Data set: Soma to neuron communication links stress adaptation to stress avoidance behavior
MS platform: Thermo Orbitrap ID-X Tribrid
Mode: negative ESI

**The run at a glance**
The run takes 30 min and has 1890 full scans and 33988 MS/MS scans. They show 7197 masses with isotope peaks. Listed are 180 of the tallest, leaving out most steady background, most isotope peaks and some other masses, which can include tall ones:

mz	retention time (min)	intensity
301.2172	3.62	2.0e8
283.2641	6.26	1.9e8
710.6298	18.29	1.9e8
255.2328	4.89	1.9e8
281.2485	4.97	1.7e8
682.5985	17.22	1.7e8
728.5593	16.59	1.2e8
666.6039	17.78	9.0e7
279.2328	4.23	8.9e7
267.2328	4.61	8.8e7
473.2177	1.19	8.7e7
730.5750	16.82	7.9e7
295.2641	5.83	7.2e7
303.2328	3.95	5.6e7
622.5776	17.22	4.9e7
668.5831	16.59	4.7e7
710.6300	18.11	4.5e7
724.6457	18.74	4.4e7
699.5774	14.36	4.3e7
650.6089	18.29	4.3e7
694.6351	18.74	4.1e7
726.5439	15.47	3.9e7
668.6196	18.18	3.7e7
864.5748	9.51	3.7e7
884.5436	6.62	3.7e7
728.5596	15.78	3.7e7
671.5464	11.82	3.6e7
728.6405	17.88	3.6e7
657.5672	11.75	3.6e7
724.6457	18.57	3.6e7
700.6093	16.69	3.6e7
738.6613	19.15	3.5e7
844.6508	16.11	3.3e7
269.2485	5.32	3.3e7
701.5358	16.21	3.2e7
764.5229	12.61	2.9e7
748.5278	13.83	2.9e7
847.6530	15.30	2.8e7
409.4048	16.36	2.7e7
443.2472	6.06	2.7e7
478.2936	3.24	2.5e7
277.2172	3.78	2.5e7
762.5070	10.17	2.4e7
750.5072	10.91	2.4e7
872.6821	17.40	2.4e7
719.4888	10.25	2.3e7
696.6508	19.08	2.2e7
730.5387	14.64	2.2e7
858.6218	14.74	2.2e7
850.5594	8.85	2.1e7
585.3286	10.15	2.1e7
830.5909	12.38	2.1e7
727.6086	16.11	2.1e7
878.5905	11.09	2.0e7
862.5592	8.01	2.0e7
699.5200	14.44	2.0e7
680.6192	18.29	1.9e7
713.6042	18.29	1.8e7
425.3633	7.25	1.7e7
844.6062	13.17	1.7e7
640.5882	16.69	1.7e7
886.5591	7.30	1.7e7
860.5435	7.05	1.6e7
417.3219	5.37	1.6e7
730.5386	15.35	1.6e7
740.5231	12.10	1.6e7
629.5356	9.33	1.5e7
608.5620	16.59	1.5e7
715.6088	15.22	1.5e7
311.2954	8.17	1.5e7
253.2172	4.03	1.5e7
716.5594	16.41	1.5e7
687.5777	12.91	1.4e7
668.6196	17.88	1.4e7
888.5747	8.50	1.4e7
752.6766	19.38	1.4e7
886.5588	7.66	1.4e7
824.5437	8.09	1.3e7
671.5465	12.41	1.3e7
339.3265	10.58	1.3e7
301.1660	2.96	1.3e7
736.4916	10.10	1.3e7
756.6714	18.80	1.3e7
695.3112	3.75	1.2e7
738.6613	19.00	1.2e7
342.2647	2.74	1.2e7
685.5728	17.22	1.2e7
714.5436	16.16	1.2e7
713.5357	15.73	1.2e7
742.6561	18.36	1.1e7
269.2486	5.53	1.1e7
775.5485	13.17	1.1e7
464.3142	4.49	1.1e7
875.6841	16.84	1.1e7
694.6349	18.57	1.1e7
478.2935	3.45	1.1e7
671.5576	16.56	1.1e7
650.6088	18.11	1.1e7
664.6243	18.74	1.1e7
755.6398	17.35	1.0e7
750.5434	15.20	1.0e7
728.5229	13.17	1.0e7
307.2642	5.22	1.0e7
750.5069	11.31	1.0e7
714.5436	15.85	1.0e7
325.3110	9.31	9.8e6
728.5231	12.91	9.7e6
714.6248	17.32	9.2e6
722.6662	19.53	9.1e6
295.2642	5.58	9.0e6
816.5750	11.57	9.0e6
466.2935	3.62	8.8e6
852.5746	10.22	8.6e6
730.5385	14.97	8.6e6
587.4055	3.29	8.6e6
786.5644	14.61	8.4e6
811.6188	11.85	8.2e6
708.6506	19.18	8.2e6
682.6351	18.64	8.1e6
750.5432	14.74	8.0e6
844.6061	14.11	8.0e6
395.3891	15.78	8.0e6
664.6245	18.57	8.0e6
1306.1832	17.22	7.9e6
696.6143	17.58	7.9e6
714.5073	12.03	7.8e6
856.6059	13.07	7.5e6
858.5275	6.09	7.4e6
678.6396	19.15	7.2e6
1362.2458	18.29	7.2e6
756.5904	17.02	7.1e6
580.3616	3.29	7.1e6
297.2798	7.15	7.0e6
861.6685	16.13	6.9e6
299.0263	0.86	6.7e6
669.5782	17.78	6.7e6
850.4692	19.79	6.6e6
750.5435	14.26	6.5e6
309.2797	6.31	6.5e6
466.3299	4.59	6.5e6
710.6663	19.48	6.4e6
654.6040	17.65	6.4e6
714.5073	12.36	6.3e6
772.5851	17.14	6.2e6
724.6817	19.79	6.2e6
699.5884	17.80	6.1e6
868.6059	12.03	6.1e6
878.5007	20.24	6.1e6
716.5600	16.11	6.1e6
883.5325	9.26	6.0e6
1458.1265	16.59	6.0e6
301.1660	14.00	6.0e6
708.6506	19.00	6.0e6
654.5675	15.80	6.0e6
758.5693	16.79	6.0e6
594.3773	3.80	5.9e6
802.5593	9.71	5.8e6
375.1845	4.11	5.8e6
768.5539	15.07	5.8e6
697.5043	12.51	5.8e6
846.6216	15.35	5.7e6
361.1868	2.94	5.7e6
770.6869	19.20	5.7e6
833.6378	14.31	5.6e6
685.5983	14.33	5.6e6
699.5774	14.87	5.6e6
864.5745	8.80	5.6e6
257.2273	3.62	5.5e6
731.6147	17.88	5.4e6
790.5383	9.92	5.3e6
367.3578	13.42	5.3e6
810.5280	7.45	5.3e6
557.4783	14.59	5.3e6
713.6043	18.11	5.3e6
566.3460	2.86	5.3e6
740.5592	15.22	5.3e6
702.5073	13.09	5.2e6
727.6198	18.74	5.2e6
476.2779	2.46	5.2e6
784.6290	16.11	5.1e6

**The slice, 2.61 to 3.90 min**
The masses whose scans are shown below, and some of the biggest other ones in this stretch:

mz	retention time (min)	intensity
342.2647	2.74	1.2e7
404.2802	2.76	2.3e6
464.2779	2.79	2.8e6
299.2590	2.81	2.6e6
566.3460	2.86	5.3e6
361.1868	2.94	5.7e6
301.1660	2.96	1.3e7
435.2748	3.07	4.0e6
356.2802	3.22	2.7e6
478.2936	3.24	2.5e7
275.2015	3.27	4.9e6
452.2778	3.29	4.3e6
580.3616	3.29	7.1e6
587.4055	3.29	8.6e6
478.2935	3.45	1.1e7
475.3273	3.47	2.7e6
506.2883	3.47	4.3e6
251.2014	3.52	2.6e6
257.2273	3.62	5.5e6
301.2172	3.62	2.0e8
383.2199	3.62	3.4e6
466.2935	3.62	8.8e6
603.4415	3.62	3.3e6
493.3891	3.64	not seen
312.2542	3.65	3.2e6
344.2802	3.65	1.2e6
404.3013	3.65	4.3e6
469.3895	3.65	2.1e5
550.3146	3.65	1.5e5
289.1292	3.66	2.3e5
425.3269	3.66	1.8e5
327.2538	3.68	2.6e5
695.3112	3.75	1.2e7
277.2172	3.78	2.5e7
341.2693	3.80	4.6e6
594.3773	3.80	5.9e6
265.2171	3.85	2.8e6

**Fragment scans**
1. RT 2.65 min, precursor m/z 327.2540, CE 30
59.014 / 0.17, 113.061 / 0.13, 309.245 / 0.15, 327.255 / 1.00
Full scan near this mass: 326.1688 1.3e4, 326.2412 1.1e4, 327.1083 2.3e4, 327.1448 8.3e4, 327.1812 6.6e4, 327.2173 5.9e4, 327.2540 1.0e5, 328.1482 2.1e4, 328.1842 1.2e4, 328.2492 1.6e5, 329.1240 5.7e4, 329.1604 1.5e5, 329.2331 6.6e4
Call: Ion formula C19H35O4-; adduct and structure open. Confidence 0.99.
Annotated peaks: 59.014: C2H3O2-; 113.061: C6H9O2-; 327.255: precursor

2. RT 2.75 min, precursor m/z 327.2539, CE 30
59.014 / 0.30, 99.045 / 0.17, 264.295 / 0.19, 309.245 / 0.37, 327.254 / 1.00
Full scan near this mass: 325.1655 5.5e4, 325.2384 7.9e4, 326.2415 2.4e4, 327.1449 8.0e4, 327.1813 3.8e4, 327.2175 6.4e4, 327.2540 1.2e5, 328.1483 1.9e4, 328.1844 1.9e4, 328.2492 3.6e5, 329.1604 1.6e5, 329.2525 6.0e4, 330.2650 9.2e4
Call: Ion formula C19H35O4-; adduct and structure open. This scan alone may not settle the call. The spectrum may be mixed.

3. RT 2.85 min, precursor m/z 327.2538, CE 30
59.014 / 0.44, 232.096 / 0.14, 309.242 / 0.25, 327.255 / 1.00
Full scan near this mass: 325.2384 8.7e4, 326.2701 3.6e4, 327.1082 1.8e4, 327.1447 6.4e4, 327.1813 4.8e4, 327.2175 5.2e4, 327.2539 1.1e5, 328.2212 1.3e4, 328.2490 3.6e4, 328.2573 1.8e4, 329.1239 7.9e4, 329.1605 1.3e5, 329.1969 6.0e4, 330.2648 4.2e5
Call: Ion formula C19H35O4-; adduct and structure open. Confidence 0.99.
Annotated peaks: 59.014: C2H3O2-; 327.255: precursor

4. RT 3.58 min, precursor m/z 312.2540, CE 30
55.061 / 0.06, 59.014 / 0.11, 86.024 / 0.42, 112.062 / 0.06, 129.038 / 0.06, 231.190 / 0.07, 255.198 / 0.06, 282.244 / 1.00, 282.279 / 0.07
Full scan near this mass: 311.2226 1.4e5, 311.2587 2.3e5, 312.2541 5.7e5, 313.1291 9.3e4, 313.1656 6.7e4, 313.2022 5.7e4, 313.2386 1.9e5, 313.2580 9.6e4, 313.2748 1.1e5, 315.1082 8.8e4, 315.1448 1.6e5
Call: Ion formula C18H34NO3-; adduct and structure open. Confidence 0.90.
Annotated peaks: 59.014: C2H3O2-; 86.024: C3H4NO2-; 282.244: C17H32NO2- (loss of CH2O)

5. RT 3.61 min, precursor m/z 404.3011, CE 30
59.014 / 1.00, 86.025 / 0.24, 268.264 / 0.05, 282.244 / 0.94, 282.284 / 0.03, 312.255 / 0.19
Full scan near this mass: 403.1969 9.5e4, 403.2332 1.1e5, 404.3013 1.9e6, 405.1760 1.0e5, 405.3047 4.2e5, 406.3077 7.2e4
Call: Ion formula C21H42NO6-; adduct and structure open. Another ion of the same compound would help confirm this. Confidence 0.97.
Annotated peaks: 59.014: C2H3O2-; 86.025: C3H4NO2-; 268.264: C17H34NO-; 282.244: C17H32NO2-

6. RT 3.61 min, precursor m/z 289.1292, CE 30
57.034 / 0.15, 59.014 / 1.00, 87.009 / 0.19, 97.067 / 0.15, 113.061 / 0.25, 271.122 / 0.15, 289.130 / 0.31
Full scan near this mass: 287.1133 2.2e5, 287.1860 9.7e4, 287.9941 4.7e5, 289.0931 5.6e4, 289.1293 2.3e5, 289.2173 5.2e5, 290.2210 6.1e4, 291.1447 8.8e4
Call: Ion formula probably C13H21O7-. Confidence 0.77. The spectrum may be mixed.
Annotated peaks: 57.034: C3H5O-; 59.014: C2H3O2-; 87.009: C3H3O3-; 97.067: C6H9O-; 113.061: C6H9O2-; 289.130: precursor

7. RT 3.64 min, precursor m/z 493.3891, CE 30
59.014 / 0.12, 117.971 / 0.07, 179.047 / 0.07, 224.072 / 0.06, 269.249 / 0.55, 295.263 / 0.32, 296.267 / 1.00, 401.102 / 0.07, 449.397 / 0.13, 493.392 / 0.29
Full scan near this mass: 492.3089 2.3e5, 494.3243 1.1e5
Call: Ion formula probably C30H53O5-. Another ion of the same compound would help confirm this.

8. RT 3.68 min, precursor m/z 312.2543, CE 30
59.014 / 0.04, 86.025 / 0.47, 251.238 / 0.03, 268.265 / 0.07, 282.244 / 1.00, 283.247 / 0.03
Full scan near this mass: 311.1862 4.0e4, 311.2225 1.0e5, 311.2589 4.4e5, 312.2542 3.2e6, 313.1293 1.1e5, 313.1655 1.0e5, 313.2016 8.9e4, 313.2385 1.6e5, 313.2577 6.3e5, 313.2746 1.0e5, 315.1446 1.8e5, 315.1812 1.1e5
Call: Ion formula C18H34NO3-; adduct and structure open. Confidence 0.90.
Annotated peaks: 86.025: C3H4NO2-; 268.265: C17H34NO- (loss of CO2); 282.244: C17H32NO2- (loss of CH2O)

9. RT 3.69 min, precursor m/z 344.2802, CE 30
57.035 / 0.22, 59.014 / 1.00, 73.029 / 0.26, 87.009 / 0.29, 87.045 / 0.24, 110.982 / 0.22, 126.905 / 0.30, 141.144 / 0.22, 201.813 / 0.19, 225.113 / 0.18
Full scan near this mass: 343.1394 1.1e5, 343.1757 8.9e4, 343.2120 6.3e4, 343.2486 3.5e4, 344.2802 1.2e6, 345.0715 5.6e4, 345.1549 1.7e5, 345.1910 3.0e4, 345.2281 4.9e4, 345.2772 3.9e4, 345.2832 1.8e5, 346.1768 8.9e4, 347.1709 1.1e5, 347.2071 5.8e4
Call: Ion formula C19H38NO4-; adduct and structure open. Confidence 0.95.
Annotated peaks: 57.035: C3H5O-; 59.014: C2H3O2-; 73.029: C3H5O2-; 87.009: C3H3O3-; 87.045: C4H7O2-

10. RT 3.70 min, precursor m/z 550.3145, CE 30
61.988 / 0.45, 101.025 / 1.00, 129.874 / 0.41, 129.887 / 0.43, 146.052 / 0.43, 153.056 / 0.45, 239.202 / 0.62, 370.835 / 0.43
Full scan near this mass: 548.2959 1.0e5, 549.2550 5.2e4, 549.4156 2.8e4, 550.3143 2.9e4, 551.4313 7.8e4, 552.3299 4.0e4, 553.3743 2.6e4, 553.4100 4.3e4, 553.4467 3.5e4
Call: Ion formula C26H49NO9P-; adduct and structure open. Confidence 0.95. Class: Glycerophospholipids. Another ion of the same compound would help confirm this.
Annotated peaks: 101.025: C4H5O3-; 153.056: C8H9O3-; 239.202: C15H27O2-

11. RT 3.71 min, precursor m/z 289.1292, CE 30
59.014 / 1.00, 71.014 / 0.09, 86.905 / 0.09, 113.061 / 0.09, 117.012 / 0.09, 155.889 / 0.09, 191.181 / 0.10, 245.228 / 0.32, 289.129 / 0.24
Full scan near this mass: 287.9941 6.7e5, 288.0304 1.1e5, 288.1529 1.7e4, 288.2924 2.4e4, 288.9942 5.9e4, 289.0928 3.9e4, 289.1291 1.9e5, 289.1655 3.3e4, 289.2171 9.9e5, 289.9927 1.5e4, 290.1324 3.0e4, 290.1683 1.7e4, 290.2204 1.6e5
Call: Ion formula C13H21O7-; adduct and structure open. This scan alone may not settle the call. Confidence 0.93. The spectrum may be mixed.
Annotated peaks: 59.014: C2H3O2-; 71.014: C3H3O2-; 113.061: C6H9O2-; 289.129: precursor

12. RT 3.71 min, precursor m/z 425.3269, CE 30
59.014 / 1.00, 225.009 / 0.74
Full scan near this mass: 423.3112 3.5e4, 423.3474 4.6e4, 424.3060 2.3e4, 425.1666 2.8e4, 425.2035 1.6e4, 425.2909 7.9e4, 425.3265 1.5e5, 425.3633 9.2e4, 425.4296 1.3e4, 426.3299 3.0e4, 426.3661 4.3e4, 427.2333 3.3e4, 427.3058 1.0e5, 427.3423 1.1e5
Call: Ion formula probably C25H45O5-. This scan alone may not settle the call. Confidence 0.83. The spectrum may be mixed.
Annotated peaks: 59.014: C2H3O2-

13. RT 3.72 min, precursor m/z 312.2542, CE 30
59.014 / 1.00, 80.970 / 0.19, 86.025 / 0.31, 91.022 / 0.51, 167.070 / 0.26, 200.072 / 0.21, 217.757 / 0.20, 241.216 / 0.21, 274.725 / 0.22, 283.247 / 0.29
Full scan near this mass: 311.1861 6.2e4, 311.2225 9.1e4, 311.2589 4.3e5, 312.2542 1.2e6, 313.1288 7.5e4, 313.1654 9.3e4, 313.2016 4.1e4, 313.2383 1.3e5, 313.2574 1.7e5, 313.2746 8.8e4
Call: Ion formula probably C18H34NO3-. This scan alone may not settle the call.

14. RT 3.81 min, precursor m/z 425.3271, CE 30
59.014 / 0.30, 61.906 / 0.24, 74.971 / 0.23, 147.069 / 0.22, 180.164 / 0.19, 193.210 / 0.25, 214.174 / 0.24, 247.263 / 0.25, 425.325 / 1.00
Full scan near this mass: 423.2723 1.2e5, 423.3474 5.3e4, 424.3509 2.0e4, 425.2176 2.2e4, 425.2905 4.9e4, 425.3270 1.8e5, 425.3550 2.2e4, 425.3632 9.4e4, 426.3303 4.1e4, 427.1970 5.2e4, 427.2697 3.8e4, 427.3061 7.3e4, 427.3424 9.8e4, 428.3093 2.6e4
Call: Ion formula probably C25H45O5-. This scan alone may not settle the call. The spectrum may be mixed.

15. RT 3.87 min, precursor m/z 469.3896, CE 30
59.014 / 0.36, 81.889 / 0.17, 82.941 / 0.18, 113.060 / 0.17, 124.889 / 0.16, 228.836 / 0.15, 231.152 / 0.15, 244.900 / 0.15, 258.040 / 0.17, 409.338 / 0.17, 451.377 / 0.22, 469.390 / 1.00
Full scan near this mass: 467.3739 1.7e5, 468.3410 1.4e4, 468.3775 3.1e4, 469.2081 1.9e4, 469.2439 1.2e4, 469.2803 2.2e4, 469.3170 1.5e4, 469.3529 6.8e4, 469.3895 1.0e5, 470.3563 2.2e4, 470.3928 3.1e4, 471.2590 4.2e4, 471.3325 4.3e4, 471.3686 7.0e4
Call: Ion formula probably C28H53O5-. The spectrum may be mixed.

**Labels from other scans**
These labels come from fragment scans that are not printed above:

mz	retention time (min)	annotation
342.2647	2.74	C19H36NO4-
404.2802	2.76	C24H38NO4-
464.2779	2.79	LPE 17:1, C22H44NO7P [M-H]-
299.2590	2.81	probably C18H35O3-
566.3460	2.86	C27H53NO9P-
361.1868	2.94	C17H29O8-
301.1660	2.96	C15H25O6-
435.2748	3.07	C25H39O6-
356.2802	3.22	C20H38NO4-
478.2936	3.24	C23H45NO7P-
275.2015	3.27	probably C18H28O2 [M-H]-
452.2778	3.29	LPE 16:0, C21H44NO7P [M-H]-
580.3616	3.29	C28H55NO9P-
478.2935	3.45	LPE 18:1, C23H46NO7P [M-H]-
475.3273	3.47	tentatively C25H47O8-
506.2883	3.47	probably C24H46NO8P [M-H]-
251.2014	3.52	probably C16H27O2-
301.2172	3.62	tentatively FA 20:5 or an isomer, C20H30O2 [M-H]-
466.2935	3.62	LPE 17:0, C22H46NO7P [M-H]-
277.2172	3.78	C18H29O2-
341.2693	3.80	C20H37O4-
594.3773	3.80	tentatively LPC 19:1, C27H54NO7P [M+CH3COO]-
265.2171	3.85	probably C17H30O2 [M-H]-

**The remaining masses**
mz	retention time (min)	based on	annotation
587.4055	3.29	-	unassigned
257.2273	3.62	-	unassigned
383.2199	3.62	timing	probably [M-H+CH3COONa]- of the molecule that gives 301.2172 (tentatively FA 20:5 or an isomer)
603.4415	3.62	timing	probably [2M-H]- of the molecule that gives 301.2172 (tentatively FA 20:5 or an isomer)
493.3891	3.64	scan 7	tentatively C30H53O5- (not in the survey scan, so doubtful)
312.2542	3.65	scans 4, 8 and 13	C18H34NO3-
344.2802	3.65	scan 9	C19H38NO4-
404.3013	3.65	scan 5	probably C21H42NO6-
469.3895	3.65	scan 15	tentatively C28H53O5- (the spectrum may be mixed)
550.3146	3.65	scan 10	probably C26H49NO9P-
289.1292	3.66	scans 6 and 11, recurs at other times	tentatively C13H21O7- (the spectrum may be mixed) (perhaps background, or a peak's tail)
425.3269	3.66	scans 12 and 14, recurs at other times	tentatively C25H45O5- (the spectrum may be mixed) (perhaps background, or a peak's tail)
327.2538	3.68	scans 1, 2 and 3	C19H35O4-
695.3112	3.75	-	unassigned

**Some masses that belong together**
- At 3.62 min, 3 masses probably come from one molecule, tentatively FA 20:5 or an isomer (C20H30O2): 301.2172 [M-H]-, 383.2199 [M-H+CH3COONa]- and 603.4415 [2M-H]-.